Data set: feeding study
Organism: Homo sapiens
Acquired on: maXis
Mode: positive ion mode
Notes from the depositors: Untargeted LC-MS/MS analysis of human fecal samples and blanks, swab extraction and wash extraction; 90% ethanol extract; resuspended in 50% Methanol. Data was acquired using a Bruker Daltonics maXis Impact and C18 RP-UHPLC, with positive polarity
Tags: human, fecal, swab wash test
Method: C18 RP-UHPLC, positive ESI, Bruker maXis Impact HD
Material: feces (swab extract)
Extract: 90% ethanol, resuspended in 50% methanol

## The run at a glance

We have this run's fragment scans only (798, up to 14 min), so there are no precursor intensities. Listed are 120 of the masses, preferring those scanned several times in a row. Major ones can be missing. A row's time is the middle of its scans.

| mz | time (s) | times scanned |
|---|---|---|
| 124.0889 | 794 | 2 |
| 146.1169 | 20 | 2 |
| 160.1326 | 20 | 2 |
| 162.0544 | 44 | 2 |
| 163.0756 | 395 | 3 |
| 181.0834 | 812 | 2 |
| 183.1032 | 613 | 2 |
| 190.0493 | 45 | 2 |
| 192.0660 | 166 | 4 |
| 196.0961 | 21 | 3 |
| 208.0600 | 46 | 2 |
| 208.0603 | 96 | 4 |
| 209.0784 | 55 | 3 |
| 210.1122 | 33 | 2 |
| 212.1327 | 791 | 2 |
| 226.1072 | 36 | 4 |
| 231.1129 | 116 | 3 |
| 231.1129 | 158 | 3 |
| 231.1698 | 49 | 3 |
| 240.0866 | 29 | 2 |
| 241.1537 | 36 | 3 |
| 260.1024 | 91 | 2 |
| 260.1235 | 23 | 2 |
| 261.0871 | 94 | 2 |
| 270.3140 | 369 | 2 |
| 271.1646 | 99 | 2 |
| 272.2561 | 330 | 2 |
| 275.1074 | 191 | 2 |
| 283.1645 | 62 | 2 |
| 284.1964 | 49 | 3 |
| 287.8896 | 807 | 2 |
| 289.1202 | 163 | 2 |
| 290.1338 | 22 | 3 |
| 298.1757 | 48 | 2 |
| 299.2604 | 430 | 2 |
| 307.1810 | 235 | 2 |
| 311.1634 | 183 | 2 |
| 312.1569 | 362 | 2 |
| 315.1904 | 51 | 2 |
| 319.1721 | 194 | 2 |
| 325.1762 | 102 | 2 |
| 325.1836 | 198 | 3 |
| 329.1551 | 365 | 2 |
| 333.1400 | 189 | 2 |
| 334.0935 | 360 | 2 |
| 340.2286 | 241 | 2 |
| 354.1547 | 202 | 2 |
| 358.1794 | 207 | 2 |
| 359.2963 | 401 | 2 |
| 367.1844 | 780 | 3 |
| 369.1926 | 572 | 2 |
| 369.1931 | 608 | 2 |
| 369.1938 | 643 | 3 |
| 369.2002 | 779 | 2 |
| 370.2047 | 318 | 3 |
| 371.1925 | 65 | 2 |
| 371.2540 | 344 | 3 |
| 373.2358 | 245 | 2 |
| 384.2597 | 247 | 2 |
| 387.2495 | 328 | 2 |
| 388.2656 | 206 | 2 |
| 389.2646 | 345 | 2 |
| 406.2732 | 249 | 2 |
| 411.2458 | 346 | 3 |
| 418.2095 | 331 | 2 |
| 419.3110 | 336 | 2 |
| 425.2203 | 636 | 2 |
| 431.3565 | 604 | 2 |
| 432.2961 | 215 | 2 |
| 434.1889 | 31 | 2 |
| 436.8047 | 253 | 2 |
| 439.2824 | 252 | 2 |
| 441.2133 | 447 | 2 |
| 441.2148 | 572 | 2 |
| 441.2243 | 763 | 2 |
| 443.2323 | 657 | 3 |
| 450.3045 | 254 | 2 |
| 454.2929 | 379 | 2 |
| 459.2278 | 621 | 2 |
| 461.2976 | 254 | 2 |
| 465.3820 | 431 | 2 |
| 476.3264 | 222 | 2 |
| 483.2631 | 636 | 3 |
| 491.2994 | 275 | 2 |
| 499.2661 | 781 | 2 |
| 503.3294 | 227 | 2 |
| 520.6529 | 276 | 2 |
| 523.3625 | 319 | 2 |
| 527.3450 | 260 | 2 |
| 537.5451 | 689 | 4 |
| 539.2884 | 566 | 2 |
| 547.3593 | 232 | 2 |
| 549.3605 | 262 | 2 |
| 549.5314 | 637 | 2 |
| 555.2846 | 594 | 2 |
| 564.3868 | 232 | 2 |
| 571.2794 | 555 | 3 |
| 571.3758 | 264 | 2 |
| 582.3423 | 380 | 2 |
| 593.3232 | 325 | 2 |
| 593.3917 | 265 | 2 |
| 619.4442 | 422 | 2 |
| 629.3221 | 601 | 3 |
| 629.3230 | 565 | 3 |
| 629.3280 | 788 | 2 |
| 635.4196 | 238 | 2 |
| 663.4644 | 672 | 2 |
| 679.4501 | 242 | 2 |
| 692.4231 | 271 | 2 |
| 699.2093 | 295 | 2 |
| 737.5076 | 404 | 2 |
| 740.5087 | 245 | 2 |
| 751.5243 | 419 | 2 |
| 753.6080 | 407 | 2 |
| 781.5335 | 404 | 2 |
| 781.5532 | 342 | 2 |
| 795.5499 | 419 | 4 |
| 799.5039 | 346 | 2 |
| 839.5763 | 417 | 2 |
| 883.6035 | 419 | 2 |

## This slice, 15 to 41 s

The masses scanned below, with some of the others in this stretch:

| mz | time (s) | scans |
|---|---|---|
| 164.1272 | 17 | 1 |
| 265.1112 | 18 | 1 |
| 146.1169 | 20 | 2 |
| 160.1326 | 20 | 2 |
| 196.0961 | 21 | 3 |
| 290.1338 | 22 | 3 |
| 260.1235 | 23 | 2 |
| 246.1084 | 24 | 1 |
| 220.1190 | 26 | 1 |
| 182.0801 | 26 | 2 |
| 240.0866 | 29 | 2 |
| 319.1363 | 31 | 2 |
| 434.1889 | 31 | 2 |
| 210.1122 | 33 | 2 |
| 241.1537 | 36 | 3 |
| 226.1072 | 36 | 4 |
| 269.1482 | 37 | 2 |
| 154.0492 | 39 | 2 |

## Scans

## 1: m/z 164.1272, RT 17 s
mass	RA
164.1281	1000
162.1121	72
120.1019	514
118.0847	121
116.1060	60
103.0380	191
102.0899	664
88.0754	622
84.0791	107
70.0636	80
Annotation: [M]+ of C7H18NO3; best candidate, uncertain: tris(2-hydroxyethyl)-methylazanium, C[N+](CCO)(CCO)CCO. Estimated probability 0.68.
Annotated peaks: 164.1281 = C7H18NO3+ precursor; 120.1019 = C5H14NO2+; 118.0847 = C5H12NO2+; 116.1060 = C6H14NO+; 102.0899 = C5H12NO+; 88.0754 = C4H10NO+; 84.0791 = C5H10N+; 70.0636 = C4H8N+
Structure candidates for C7H18NO3 [M]+, most likely first: tris(2-hydroxyethyl)-methylazanium, C[N+](CCO)(CCO)CCO 68%; none of these 32%

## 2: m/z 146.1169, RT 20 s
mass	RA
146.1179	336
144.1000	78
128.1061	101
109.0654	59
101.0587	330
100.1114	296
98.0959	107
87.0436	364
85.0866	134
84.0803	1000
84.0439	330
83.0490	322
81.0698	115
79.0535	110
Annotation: Composition C7H16NO2+; not identified further. Estimated probability 1.00.
Annotated peaks: 146.1179 = C7H16NO2+ precursor; 128.1061 = C7H14NO+; 101.0587 = C5H9O2+; 100.1114 = C6H14N+; 98.0959 = C6H12N+; 87.0436 = C4H7O2+; 84.0803 = C5H10N+; 84.0439 = C4H6NO+; 83.0490 = C5H7O+; 81.0698 = C6H9+; 79.0535 = C6H7+

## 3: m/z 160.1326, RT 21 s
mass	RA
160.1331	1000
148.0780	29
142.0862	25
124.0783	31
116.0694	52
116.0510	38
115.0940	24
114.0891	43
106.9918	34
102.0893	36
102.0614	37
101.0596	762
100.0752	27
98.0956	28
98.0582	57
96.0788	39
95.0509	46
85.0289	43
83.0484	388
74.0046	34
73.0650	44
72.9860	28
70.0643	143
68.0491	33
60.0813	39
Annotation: Composition C8H18NO2+; not identified further. Estimated probability 0.99.
Annotated peaks: 160.1331 = C8H18NO2+ precursor; 116.0694 = C5H10NO2+; 101.0596 = C5H9O2+; 85.0289 = C4H5O2+; 83.0484 = C5H7O+; 73.0650 = C4H9O+; 70.0643 = C4H8N+; 68.0491 = C4H6N+; 60.0813 = C3H10N+
Structure candidates for C8H18NO2 [M]+, most likely first: (2-hydroxy-4-oxopentyl)-trimethylazanium, CC(=O)CC(O)C[N+](C)(C)C 46%; none of these 54%

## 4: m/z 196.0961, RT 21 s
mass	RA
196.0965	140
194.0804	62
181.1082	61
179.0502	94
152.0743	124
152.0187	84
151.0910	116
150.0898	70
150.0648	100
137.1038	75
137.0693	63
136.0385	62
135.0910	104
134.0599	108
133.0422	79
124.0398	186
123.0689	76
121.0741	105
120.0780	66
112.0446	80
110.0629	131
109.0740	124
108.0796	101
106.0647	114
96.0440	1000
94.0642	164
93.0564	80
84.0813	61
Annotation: C10H14NO3+; most likely C10H13NO3 as [M+H]+. No structure assigned. Estimated probability 0.72.
Annotated peaks: 196.0965 = C10H14NO3+ precursor; 150.0898 = C9H12NO+; 136.0385 = C7H6NO2+; 134.0599 = C8H8NO+; 124.0398 = C6H6NO2+; 108.0796 = C7H10N+; 106.0647 = C7H8N+; 96.0440 = C5H6NO+; 94.0642 = C6H8N+; 84.0813 = C5H10N+

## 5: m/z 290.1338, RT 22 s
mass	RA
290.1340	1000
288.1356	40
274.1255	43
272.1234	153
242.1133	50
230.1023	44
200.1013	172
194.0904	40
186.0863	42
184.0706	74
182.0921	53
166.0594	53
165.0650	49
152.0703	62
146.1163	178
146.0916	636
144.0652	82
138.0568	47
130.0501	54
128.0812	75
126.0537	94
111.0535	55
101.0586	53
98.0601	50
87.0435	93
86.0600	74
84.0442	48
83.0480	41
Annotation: Best ion formula, uncertain: C11H20N3O6+. This spectrum alone may not be enough to confirm it. Estimated probability 0.61.
Annotated peaks: 290.1340 = C11H20N3O6+ precursor; 272.1234 = C11H18N3O5+; 242.1133 = C10H16N3O4+; 230.1023 = C10H16NO5+; 200.1013 = C8H14N3O3+; 186.0863 = C7H12N3O3+; 184.0706 = C7H10N3O3+; 182.0921 = C8H12N3O2+; 165.0650 = C8H9N2O2+; 152.0703 = C8H10NO2+; 146.1163 = C7H16NO2+; 146.0916 = C5H12N3O2+; 144.0652 = C6H10NO3+; 130.0501 = C5H8NO3+; 128.0812 = C5H10N3O+; 126.0537 = C6H8NO2+; 98.0601 = C5H8NO+; 87.0435 = C4H7O2+; 86.0600 = C4H8NO+; 84.0442 = C4H6NO+

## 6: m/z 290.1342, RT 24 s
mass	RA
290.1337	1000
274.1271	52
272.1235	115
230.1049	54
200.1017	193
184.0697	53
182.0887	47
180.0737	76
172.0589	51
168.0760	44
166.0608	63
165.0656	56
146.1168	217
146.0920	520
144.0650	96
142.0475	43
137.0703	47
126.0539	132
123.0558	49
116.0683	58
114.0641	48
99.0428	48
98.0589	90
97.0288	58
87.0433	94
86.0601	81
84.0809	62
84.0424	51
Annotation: Best ion formula, uncertain: C11H20N3O6+. This spectrum alone may not be enough to confirm it. Estimated probability 0.61.
Annotated peaks: 290.1337 = C11H20N3O6+ precursor; 272.1235 = C11H18N3O5+; 200.1017 = C8H14N3O3+; 172.0589 = C7H10NO4+; 168.0760 = C7H10N3O2+; 165.0656 = C8H9N2O2+; 146.1168 = C7H16NO2+; 146.0920 = C5H12N3O2+; 144.0650 = C6H10NO3+; 137.0703 = C7H9N2O+; 126.0539 = C6H8NO2+; 123.0558 = C6H7N2O+; 98.0589 = C5H8NO+; 97.0288 = C5H5O2+; 87.0433 = C4H7O2+; 86.0601 = C4H8NO+; 84.0809 = C5H10N+

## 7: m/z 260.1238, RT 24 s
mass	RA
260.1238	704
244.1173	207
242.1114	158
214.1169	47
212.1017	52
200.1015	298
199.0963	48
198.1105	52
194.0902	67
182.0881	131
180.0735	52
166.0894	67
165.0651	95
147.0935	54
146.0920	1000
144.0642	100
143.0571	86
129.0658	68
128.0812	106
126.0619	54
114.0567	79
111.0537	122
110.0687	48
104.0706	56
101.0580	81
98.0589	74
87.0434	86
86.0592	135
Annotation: Composition C10H18N3O5+; not identified further. Estimated probability 0.98.
Annotated peaks: 260.1238 = C10H18N3O5+ precursor; 242.1114 = C10H16N3O4+; 214.1169 = C9H16N3O3+; 212.1017 = C9H14N3O3+; 200.1015 = C8H14N3O3+; 165.0651 = C8H9N2O2+; 146.0920 = C5H12N3O2+; 144.0642 = C6H10NO3+; 129.0658 = C5H9N2O2+; 128.0812 = C5H10N3O+; 111.0537 = C5H7N2O+; 104.0706 = C4H10NO2+; 98.0589 = C5H8NO+; 87.0434 = C4H7O2+; 86.0592 = C4H8NO+

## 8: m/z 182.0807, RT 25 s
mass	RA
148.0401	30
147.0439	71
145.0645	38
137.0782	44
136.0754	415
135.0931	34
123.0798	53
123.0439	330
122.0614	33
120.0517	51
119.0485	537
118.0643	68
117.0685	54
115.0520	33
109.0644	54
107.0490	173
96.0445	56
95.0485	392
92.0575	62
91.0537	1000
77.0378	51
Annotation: Tyrosine, C9H11NO3, [M+H]+, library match (level 2). SMILES NC(Cc1ccc(O)cc1)C(=O)O. (Organic acids and derivatives > Carboxylic acids and derivatives).
Annotated peaks: 147.0439 = C9H7O2+; 136.0754 = C8H10NO+ tyrosine immonium; 123.0439 = C7H7O2+; 119.0485 = C8H7O+; 118.0643 = C8H8N+; 109.0644 = C7H9O+ (piece *Cc1ccc(O)cc1); 107.0490 = C7H7O+ hydroxybenzyl; 95.0485 = C6H7O+ (piece *c1ccc(O)cc1); 91.0537 = C7H7+ benzyl/tropylium; 77.0378 = C6H5+ phenyl

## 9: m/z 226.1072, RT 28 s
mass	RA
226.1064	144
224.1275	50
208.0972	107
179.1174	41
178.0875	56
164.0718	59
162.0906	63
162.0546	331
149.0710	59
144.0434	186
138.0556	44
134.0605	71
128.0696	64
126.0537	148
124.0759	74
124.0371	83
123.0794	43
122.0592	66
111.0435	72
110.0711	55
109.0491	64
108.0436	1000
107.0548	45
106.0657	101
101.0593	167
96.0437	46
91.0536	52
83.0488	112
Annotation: C11H16NO4+; most likely C11H15NO4 as [M+H]+. No structure assigned. Estimated probability 0.75.
Annotated peaks: 226.1064 = C11H16NO4+ precursor; 208.0972 = C11H14NO3+; 178.0875 = C10H12NO2+; 164.0718 = C9H10NO2+; 162.0906 = C10H12NO+; 162.0546 = C9H8NO2+; 144.0434 = C9H6NO+; 138.0556 = C7H8NO2+; 134.0605 = C8H8NO+; 128.0696 = C6H10NO2+; 126.0537 = C6H8NO2+; 124.0759 = C7H10NO+; 122.0592 = C7H8NO+; 111.0435 = C6H7O2+; 108.0436 = C6H6NO+; 106.0657 = C7H8N+; 101.0593 = C5H9O2+; 96.0437 = C5H6NO+; 91.0536 = C7H7+; 83.0488 = C5H7O+

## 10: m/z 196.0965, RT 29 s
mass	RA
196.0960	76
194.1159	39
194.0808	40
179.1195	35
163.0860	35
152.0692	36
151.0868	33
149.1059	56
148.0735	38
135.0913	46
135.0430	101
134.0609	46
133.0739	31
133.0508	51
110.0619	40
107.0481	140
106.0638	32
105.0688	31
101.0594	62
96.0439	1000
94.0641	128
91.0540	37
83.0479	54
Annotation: Composition C10H14NO3+; not identified further. Estimated probability 1.00.
Annotated peaks: 196.0960 = C10H14NO3+ precursor; 135.0430 = C8H7O2+; 134.0609 = C8H8NO+; 107.0481 = C7H7O+; 101.0594 = C5H9O2+; 96.0439 = C5H6NO+; 94.0641 = C6H8N+; 83.0479 = C5H7O+

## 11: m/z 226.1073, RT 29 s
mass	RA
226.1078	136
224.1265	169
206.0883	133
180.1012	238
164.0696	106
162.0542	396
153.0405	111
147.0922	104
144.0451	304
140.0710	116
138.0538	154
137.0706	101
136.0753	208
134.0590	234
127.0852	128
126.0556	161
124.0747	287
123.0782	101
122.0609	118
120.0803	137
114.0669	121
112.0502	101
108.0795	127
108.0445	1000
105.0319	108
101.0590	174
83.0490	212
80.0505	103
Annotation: Best ion formula, uncertain: C11H16NO4+. Estimated probability 0.82.
Annotated peaks: 226.1078 = C11H16NO4+ precursor; 180.1012 = C10H14NO2+; 164.0696 = C9H10NO2+; 162.0542 = C9H8NO2+; 144.0451 = C9H6NO+; 140.0710 = C7H10NO2+; 138.0538 = C7H8NO2+; 136.0753 = C8H10NO+; 134.0590 = C8H8NO+; 126.0556 = C6H8NO2+; 124.0747 = C7H10NO+; 122.0609 = C7H8NO+; 120.0803 = C8H10N+; 108.0795 = C7H10N+; 108.0445 = C6H6NO+; 105.0319 = C7H5O+; 101.0590 = C5H9O2+; 83.0490 = C5H7O+; 80.0505 = C5H6N+

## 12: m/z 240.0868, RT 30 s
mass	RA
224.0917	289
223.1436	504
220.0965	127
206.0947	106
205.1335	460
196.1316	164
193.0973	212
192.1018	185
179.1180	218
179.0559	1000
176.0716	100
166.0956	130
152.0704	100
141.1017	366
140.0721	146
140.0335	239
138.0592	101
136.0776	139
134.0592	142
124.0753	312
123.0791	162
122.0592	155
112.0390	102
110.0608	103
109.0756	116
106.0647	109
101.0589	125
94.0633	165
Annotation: Composition C11H14NO5+; not identified further. This scan alone may not settle the call.

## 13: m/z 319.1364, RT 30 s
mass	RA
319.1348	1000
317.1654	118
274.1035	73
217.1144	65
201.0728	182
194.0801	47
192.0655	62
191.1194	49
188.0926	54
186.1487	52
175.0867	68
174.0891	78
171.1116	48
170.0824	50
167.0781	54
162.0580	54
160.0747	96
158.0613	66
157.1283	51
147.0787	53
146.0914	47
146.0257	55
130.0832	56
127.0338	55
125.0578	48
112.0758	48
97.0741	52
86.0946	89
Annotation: The ion at 160.0747 would be the monomer if this is a proton-bound dimer. No formula scored well. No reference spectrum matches.

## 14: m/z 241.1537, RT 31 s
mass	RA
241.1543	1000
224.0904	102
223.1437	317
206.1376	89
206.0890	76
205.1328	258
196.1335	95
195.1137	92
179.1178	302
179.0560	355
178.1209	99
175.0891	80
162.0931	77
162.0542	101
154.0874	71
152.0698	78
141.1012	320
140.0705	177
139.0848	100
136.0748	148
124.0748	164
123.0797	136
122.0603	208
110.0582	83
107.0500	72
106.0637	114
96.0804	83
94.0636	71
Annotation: Best ion formula, uncertain: C12H21N2O3+. Estimated probability 0.54.
Annotated peaks: 241.1543 = C12H21N2O3+ precursor; 223.1437 = C12H19N2O2+; 205.1328 = C12H17N2O+; 196.1335 = C11H18NO2+; 195.1137 = C10H15N2O2+; 179.1178 = C10H15N2O+; 178.1209 = C11H16NO+; 154.0874 = C8H12NO2+; 152.0698 = C8H10NO2+; 141.1012 = C7H13N2O+; 140.0705 = C7H10NO2+; 136.0748 = C8H10NO+; 124.0748 = C7H10NO+; 122.0603 = C7H8NO+; 107.0500 = C7H7O+; 106.0637 = C7H8N+; 96.0804 = C6H10N+; 94.0636 = C6H8N+

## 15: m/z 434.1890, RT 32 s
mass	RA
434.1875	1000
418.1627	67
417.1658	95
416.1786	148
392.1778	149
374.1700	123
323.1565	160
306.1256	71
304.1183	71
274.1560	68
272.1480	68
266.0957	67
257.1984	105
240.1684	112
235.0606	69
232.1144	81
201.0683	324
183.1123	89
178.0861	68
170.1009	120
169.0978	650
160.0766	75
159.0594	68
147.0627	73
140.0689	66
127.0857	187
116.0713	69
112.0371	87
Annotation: C17H32N5O4S2+; most likely C17H31N5O4S2 as [M+H]+. No structure assigned. This scan alone may not settle the call. Estimated probability 0.79.
Annotated peaks: 434.1875 = C17H32N5O4S2+ precursor; 417.1658 = C17H29N4O4S2+; 416.1786 = C17H30N5O3S2+; 392.1778 = C15H30N5O3S2+; 374.1700 = C15H28N5O2S2+; 266.0957 = C12H16N3O2S+; 257.1984 = C12H25N4O2+; 183.1123 = C9H15N2O2+; 178.0861 = C10H12NO2+; 169.0978 = C8H13N2O2+; 160.0766 = C10H10NO+; 159.0594 = C6H11N2OS+; 127.0857 = C6H11N2O+; 116.0713 = C5H10NO2+

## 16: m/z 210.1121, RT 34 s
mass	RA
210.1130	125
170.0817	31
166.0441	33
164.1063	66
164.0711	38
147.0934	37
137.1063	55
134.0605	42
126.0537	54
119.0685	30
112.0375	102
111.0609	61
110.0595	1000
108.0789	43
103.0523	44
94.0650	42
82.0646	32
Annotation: Composition C11H16NO3+; not identified further. Estimated probability 0.94.
Annotated peaks: 210.1130 = C11H16NO3+ precursor; 164.1063 = C10H14NO+; 134.0605 = C8H8NO+; 126.0537 = C6H8NO2+; 110.0595 = C6H8NO+; 94.0650 = C6H8N+

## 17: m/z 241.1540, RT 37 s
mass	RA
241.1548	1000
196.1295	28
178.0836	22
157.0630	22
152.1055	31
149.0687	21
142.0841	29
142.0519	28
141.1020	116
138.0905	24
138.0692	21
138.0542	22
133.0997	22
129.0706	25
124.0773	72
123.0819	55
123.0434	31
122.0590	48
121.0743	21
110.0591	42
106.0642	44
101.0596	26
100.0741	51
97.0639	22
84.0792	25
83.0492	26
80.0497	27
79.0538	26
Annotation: Best ion formula, uncertain: C12H21N2O3+. Estimated probability 0.66.
Annotated peaks: 241.1548 = C12H21N2O3+ precursor; 152.1055 = C9H14NO+; 141.1020 = C7H13N2O+; 138.0905 = C8H12NO+; 138.0542 = C7H8NO2+; 133.0997 = C10H13+; 129.0706 = C10H9+; 124.0773 = C7H10NO+; 123.0434 = C7H7O2+; 122.0590 = C7H8NO+; 110.0591 = C6H8NO+; 106.0642 = C7H8N+; 101.0596 = C5H9O2+; 100.0741 = C5H10NO+; 97.0639 = C6H9O+; 84.0792 = C5H10N+; 83.0492 = C5H7O+; 80.0497 = C5H6N+; 79.0538 = C6H7+

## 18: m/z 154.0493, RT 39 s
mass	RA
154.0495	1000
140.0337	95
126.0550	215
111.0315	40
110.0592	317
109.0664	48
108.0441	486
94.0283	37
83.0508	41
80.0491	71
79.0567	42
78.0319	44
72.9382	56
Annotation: C7H8NO3+; most likely C7H7NO3 as [M+H]+. No structure assigned. Estimated probability 0.97. Likely class: Pyridines and derivatives.
Annotated peaks: 154.0495 = C7H8NO3+ precursor; 140.0337 = C6H6NO3+; 126.0550 = C6H8NO2+; 110.0592 = C6H8NO+; 108.0441 = C6H6NO+; 94.0283 = C5H4NO+; 83.0508 = C5H7O+; 80.0491 = C5H6N+
Structure candidates for C7H7NO3 [M+H]+, most likely first: 1-Methyl-6-oxo-1,6-dihydropyridine-3-carboxylic acid, Cn1cc(C(=O)O)ccc1=O 18%; none of these 82%

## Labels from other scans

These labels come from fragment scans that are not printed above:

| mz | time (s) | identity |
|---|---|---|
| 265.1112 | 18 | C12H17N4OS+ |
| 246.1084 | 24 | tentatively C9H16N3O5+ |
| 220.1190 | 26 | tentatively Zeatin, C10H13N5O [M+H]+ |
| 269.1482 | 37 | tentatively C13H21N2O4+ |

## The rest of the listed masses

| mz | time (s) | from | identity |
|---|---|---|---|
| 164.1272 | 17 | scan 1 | tentatively tris(2-hydroxyethyl)-methylazanium, C7H18NO3 [M]+, usually a lab contaminant |
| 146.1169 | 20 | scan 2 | C7H16NO2+ |
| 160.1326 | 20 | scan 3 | C8H18NO2+ |
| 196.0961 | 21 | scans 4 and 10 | probably C10H13NO3 [M+H]+ |
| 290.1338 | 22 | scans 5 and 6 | tentatively C11H20N3O6+ |
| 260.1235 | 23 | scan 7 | C10H18N3O5+ |
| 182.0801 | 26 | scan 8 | putatively Tyrosine, C9H11NO3 [M+H]+ |
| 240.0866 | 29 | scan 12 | probably C11H14NO5+ |
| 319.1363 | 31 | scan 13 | not assigned |
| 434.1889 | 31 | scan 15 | probably C17H31N5O4S2 [M+H]+ |
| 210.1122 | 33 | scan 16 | C11H16NO3+ |
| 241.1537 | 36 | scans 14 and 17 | tentatively C12H21N2O3+ |
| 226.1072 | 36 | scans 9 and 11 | probably C11H15NO4 [M+H]+ |
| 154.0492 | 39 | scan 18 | probably C7H7NO3 [M+H]+ |